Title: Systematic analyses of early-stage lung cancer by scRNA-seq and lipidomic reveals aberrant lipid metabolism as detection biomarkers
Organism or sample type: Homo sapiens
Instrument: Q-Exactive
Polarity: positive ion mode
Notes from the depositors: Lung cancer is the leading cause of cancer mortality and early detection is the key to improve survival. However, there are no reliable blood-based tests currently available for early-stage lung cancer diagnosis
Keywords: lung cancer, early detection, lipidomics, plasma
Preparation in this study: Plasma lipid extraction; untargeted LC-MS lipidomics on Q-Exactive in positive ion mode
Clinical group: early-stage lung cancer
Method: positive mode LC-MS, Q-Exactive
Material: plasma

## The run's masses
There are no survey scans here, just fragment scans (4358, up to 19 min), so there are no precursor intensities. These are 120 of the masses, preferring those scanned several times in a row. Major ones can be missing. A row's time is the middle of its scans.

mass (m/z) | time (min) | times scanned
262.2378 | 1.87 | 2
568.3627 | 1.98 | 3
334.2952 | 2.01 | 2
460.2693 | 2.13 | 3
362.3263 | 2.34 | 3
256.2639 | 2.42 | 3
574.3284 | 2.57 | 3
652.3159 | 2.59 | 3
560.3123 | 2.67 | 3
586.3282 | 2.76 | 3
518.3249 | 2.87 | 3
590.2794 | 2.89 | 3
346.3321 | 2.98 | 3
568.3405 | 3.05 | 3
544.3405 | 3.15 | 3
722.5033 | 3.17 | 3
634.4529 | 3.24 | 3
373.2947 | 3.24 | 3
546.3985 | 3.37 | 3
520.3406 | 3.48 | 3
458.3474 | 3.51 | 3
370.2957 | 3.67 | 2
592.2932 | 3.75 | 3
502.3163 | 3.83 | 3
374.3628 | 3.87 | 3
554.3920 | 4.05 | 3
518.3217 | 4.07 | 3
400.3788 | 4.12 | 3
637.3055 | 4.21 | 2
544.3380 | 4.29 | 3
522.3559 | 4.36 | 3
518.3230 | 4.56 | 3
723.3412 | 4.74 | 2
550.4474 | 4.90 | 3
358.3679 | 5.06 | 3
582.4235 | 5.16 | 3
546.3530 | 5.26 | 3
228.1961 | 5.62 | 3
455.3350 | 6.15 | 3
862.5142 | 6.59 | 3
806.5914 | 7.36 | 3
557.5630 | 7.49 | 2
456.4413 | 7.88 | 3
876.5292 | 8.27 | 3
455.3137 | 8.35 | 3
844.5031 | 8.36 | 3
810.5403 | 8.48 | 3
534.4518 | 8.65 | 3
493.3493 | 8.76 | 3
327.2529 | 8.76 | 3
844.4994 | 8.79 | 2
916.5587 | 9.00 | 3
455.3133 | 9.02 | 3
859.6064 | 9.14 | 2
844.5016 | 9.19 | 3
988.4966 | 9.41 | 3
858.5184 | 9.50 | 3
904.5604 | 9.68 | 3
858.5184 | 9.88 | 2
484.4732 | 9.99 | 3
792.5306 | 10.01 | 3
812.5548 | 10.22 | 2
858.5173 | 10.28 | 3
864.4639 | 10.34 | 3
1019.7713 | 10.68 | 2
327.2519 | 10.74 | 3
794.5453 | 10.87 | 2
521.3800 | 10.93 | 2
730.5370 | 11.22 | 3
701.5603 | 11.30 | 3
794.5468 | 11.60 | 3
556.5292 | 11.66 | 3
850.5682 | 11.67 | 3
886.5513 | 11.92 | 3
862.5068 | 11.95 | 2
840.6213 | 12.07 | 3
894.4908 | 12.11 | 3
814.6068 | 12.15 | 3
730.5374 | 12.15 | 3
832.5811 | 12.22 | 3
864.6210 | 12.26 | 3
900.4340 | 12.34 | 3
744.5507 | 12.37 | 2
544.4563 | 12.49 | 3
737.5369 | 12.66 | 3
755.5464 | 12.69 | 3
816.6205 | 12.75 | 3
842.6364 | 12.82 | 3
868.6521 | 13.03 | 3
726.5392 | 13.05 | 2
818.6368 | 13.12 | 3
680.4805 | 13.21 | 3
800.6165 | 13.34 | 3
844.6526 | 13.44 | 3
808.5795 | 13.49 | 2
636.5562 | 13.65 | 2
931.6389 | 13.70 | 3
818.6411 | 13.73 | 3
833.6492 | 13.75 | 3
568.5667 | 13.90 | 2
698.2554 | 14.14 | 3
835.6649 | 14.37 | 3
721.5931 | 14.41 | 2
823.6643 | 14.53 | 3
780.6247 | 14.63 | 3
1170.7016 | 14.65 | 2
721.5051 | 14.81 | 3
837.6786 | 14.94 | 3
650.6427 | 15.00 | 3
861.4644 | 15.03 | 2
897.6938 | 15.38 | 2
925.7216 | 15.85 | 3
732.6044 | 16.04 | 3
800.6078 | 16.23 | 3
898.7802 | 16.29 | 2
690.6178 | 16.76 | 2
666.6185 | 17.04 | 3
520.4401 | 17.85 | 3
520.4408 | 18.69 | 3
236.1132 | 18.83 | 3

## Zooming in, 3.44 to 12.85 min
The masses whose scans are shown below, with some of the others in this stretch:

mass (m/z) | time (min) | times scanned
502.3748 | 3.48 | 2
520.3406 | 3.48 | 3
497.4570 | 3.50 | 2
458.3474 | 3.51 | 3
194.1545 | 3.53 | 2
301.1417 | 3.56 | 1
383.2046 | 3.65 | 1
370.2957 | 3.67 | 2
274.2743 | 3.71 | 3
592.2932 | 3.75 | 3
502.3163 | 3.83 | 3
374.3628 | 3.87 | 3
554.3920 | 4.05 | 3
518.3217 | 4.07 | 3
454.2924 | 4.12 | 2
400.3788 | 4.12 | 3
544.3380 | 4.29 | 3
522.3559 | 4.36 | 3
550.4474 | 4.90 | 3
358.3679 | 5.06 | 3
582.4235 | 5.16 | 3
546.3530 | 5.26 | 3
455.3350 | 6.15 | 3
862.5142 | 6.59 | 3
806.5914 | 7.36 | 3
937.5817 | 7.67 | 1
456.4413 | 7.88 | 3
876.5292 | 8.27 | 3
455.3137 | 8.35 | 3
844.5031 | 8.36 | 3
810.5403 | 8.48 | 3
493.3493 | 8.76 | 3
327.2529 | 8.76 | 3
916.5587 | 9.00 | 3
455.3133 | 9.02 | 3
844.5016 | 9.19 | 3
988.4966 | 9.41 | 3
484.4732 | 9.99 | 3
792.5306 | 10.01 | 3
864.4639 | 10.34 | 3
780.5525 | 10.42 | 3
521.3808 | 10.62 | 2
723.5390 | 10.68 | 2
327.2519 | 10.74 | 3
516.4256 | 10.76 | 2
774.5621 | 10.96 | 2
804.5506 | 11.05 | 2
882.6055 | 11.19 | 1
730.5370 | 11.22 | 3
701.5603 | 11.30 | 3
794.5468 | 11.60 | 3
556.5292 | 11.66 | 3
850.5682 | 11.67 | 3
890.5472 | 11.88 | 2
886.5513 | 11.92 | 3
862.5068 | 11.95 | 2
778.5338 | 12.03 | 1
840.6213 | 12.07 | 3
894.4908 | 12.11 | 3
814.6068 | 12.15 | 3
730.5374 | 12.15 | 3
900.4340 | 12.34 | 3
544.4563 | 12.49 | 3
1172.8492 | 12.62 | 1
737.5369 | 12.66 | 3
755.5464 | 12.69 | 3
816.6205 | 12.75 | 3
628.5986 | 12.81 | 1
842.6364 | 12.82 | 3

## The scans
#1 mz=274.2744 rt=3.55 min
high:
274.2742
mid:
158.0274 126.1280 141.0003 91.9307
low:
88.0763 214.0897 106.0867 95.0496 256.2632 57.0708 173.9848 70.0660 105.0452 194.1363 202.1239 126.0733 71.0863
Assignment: Ion formula C16H36NO2+; adduct and structure open.

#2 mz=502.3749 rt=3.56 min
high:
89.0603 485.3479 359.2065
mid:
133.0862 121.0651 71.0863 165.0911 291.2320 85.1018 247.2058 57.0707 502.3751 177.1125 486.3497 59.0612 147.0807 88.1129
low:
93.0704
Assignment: Likely formula C27H48O7 ([M+NH4]+, ion C27H52NO7+).
Possible structures for C27H48O7 [M+NH4]+ (probability):
CCCCCCC(C)(C)c1ccc(OCCOCCOCCOCCOCCOCCO)cc1: 0.21
CCCCCCCCCc1ccc(OCCOCCOCCOCCOCCOCCO)cc1: 0.14
something else: 0.65
Peaks:
502.3751 precursor
485.3479 C27H49O7+ loss of NH3
359.2065 C18H31O7+
247.2058 C17H27O+
165.0911 C10H13O2+
147.0807 C10H11O+
121.0651 C8H9O+
93.0704 C7H9+
85.1018 C6H13+
71.0863 C5H11+
57.0707 C4H9+

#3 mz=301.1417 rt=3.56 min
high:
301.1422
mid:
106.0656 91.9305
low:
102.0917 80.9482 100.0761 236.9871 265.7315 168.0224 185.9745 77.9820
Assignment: Ion formula probably C18H21O4+. Possibly formed in the source.

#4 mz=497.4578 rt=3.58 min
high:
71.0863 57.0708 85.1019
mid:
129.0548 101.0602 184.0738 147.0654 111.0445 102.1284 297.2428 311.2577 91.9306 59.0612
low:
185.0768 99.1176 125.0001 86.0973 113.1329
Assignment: Low-mass fragments fit 102.1284 C6H16N+, 99.1176 C7H15+, 85.1019 C6H13+, 71.0863 C5H11+, 59.0612 C2H7N2+, 57.0708 C4H9+.

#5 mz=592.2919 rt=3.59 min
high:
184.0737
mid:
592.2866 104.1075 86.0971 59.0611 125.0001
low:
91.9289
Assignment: Low-mass fragments fit 104.1075 C5H14NO+, 86.0971 C5H12N+, 59.0611 C2H7N2+.

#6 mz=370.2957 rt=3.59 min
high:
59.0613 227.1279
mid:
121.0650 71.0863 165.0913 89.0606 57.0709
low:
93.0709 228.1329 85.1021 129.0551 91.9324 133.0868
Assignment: Likely formula C21H36O4 ([M+NH4]+, ion C21H40NO4+).
Possible structures for C21H36O4 [M+NH4]+ (probability):
CCCCCCC(C)(C)c1ccc(OCCOCCOCCO)cc1: 0.23
CCCCCC(C)(CC)c1ccc(OCCOCCOCCO)cc1: 0.04
something else: 0.73
Peaks:
227.1279 C12H19O4+
165.0913 C10H13O2+
129.0551 C6H9O3+
121.0650 C8H9O+
93.0709 C7H9+
85.1021 C6H13+
71.0863 C5H11+
57.0709 C4H9+

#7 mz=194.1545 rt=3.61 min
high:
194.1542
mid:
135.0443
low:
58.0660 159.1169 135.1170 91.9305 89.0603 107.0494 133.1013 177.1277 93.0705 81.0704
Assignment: Likely formula C12H19NO ([M+H]+, ion C12H20NO+).

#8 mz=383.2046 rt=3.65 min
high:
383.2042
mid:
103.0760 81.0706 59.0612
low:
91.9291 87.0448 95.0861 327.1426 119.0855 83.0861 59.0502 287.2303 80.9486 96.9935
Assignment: [M+Na]+ of C18H32O7; best candidate, uncertain: Tributyl citrate, CCCCOC(=O)CC(O)(CC(=O)OCCCC)C(=O)OCCCC. This spectrum alone may not be enough to confirm it.
Possible structures for C18H32O7 [M+Na]+ (probability):
Tributyl citrate, CCCCOC(=O)CC(O)(CC(=O)OCCCC)C(=O)OCCCC: 0.54
something else: 0.46
Peaks:
383.2042 precursor
327.1426 C14H24NaO7+ loss of C4H8
119.0855 C9H11+
103.0760 C5H11O2+
96.9935 C4HO3+
95.0861 C7H11+
87.0448 C4H7O2+
83.0861 C6H11+
81.0706 C6H9+
59.0502 C3H7O+

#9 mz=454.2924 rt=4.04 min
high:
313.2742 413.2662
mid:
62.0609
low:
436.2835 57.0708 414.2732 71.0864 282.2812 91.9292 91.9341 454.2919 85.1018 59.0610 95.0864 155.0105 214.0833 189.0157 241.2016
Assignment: Ion formula C21H45NO7P+; adduct and structure open. A better scan would help confirm this.
Peaks:
454.2919 precursor
436.2835 C21H43NO6P+ loss of H2O
413.2662 C19H42O7P+ loss of C2H3N
313.2742 C19H37O3+
282.2812 C18H36NO+
214.0833 C6H17NO5P+
189.0157 C3H10O7P+
155.0105 C3H8O5P+
95.0864 C7H11+
85.1018 C6H13+
71.0864 C5H11+
62.0609 C2H8NO+
57.0708 C4H9+

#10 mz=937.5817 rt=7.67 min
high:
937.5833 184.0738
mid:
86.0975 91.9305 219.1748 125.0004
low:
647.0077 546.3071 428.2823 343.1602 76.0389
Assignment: Low-mass fragments fit 86.0975 C5H12N+, 76.0389 C2H6NO2+.

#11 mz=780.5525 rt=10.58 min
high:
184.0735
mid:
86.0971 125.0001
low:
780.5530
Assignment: Lipid: PC 36:5 (C44H78NO8P, [M+H]+).
Peaks:
780.5530 precursor
184.0735 C5H15NO4P+
125.0001 C2H6O4P+
86.0971 C5H12N+

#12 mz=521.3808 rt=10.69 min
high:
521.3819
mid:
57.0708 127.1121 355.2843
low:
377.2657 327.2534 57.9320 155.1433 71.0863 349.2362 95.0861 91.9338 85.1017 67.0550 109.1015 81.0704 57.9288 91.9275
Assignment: Likely formula C29H54O6 ([M+Na]+, ion C29H54NaO6+).
Peaks:
521.3819 precursor
377.2657 C21H38NaO4+
349.2362 C19H34NaO4+
155.1433 C10H19O+
127.1121 C8H15O+
109.1015 C8H13+
95.0861 C7H11+
85.1017 C6H13+
81.0704 C6H9+
71.0863 C5H11+
67.0550 C5H7+
57.0708 C4H9+

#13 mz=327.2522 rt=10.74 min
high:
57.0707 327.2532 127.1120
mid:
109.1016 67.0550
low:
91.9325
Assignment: Ion formula C19H35O4+; adduct and structure open. Possibly formed in the source.
Peaks:
327.2532 precursor
127.1120 C8H15O+
109.1016 C8H13+
67.0550 C5H7+
57.0707 C4H9+

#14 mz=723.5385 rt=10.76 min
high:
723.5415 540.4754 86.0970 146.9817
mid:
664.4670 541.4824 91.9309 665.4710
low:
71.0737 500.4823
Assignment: Lipid SM 34:2;O2 (C39H77N2O6P, [M+Na]+); chains and positions are not fixed.
Peaks:
723.5415 precursor
664.4670 C36H68NNaO6P+ loss of C3H9N
86.0970 C5H12N+

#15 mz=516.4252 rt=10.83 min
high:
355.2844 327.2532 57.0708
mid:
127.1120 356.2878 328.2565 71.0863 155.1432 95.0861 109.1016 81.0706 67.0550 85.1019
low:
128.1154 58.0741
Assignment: Likely formula C29H54O6 ([M+NH4]+, ion C29H58NO6+).
Peaks:
355.2844 C21H39O4+
327.2532 C19H35O4+
155.1432 C10H19O+
127.1120 C8H15O+
109.1016 C8H13+
95.0861 C7H11+
85.1019 C6H13+
81.0706 C6H9+
71.0863 C5H11+
67.0550 C5H7+
57.0708 C4H9+

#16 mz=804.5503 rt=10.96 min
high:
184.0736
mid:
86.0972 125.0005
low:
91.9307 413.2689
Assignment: [M+H]+ of PC 38:7, C46H78NO8P (rule-based lipid annotation).
Peaks:
184.0736 C5H15NO4P+
125.0005 C2H6O4P+
86.0972 C5H12N+

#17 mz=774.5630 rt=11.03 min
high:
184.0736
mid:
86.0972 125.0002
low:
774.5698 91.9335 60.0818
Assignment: Ion formula C42H81NO9P+; adduct and structure open.
Peaks:
774.5698 precursor
184.0736 C5H15NO4P+
125.0002 C2H6O4P+
86.0972 C5H12N+
60.0818 C3H10N+

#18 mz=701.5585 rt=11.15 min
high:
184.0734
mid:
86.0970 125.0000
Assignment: sphingomyelin; SM 34:2;O2; C39H77N2O6P; [M+H]+.
Peaks:
184.0734 C5H15NO4P+
86.0970 C5H12N+

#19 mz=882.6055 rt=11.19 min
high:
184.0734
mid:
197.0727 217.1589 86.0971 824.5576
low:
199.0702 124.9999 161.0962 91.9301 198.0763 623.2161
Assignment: Level 3: PC 44:10 | C52H84NO8P | [M+H]+.
Peaks:
824.5576 C49H79NO7P+ loss of C3H6O
217.1589 C15H21O+
184.0734 C5H15NO4P+
161.0962 C11H13O+
124.9999 C2H6O4P+
86.0971 C5H12N+

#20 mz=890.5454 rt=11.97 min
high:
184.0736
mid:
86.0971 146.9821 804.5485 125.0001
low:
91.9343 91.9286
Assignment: Mass differences fit C3H2O3 to 804.5485. Low-mass fragments fit 86.0971 C5H12N+.

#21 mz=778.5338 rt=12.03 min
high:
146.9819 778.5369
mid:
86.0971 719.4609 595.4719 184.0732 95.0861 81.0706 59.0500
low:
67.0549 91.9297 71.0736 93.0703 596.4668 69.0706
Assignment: Likely formula C42H78NO8P ([M+Na]+, ion C42H78NNaO8P+). Class: Glycerophospholipids.
Peaks:
778.5369 precursor
719.4609 C39H69NaO8P+ loss of C3H9N
146.9819 C2H5NaO4P+
95.0861 C7H11+
93.0703 C7H9+
86.0971 C5H12N+
81.0706 C6H9+
69.0706 C5H9+
67.0549 C5H7+
59.0500 C3H7O+

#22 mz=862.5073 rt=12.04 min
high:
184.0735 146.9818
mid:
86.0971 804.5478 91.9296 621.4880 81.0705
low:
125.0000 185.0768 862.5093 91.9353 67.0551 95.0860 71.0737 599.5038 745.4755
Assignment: Low-mass fragments fit 86.0971 C5H12N+, 81.0705 C6H9+, 67.0551 C5H7+.

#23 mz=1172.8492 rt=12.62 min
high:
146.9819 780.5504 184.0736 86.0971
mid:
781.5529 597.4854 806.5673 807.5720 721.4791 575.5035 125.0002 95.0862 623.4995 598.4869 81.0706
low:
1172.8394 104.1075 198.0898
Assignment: Low-mass fragments fit 104.1075 C5H14NO+, 95.0862 C7H11+, 86.0971 C5H12N+, 81.0706 C6H9+.

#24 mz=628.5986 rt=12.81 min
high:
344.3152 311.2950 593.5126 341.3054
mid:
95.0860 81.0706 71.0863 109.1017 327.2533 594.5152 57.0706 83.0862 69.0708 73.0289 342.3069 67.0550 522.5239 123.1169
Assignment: Low-mass fragments fit 109.1017 C8H13+, 95.0860 C7H11+, 83.0862 C6H11+, 81.0706 C6H9+, 73.0289 C3H5O2+, 71.0863 C5H11+, 69.0708 C5H9+, 67.0550 C5H7+, 57.0706 C4H9+.

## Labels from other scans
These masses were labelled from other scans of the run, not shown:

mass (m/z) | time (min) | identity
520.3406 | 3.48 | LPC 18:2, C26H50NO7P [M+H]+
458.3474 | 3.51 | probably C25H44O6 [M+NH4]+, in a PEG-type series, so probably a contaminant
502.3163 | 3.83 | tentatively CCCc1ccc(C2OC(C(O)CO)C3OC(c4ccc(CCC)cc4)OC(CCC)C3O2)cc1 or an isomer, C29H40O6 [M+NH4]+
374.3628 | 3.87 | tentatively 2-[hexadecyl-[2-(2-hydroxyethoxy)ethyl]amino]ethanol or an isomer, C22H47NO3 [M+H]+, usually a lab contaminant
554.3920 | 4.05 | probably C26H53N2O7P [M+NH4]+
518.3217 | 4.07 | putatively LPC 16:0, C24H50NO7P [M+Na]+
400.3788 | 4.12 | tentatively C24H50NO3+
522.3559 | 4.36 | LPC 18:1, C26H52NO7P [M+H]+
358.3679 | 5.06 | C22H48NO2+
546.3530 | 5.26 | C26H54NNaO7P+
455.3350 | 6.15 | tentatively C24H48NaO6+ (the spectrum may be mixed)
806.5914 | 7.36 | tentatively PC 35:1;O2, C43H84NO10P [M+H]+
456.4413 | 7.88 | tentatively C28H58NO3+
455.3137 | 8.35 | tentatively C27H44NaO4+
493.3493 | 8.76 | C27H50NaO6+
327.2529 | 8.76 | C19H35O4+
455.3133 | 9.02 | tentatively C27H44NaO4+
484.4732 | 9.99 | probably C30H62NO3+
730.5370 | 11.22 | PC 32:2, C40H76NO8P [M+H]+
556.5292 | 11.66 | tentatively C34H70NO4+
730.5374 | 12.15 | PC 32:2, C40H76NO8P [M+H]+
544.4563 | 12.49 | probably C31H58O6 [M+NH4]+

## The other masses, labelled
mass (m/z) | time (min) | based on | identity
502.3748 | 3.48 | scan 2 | probably C27H48O7 [M+NH4]+, in a PEG-type series, so probably a contaminant
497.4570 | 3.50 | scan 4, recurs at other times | unlabelled (perhaps background, or a peak's tail)
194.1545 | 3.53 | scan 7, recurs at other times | probably C12H19NO [M+H]+ (perhaps background, or a peak's tail)
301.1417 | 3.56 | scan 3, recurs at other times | tentatively C18H21O4+ (perhaps background, or a peak's tail)
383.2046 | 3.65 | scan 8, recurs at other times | tentatively Tributyl citrate, C18H32O7 [M+Na]+, usually a lab contaminant (perhaps background, or a peak's tail)
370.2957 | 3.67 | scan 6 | probably C21H36O4 [M+NH4]+, in a PEG-type series, so probably a contaminant
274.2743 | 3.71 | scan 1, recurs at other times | probably C16H36NO2+ (perhaps background, or a peak's tail)
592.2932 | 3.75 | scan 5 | unlabelled
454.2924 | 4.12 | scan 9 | probably C21H45NO7P+
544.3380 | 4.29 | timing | probably [M+Na]+ of the molecule that gives 522.3559 (LPC 18:1)
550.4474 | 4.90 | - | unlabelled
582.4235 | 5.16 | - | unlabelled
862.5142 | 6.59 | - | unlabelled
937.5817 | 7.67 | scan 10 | unlabelled
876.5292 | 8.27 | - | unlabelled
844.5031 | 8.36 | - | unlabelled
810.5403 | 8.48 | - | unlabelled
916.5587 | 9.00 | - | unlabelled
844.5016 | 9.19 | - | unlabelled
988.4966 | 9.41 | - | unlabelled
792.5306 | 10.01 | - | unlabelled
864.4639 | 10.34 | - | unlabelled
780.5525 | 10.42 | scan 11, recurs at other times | PC 36:5, C44H78NO8P [M+H]+ (perhaps background, or a peak's tail)
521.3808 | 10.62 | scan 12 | probably C29H54O6 [M+Na]+
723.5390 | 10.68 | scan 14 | SM 34:2;O2, C39H77N2O6P [M+Na]+
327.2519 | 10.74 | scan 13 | C19H35O4+
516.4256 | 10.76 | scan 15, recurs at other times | probably C29H54O6 [M+NH4]+ (perhaps background, or a peak's tail)
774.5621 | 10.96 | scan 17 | C42H81NO9P+
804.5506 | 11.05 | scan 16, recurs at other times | PC 38:7, C46H78NO8P [M+H]+ (perhaps background, or a peak's tail)
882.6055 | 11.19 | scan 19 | PC 44:10, C52H84NO8P [M+H]+
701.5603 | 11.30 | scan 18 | SM 34:2;O2, C39H77N2O6P [M+H]+
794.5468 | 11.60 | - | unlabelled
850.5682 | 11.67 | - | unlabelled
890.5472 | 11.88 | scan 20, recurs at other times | unlabelled (perhaps background, or a peak's tail)
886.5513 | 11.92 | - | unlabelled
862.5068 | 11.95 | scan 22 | unlabelled
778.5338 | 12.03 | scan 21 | probably C42H78NO8P [M+Na]+
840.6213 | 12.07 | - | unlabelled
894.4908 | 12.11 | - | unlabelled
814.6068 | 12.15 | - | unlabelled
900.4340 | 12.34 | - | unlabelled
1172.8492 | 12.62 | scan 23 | unlabelled
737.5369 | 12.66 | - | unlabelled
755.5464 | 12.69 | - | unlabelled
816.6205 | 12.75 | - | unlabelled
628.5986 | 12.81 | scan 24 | unlabelled
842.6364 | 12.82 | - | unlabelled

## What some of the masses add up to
- At 4.36 min, 2 masses probably come from one molecule, LPC 18:1 (C26H52NO7P): 522.3559 [M+H]+ and 544.3380 [M+Na]+.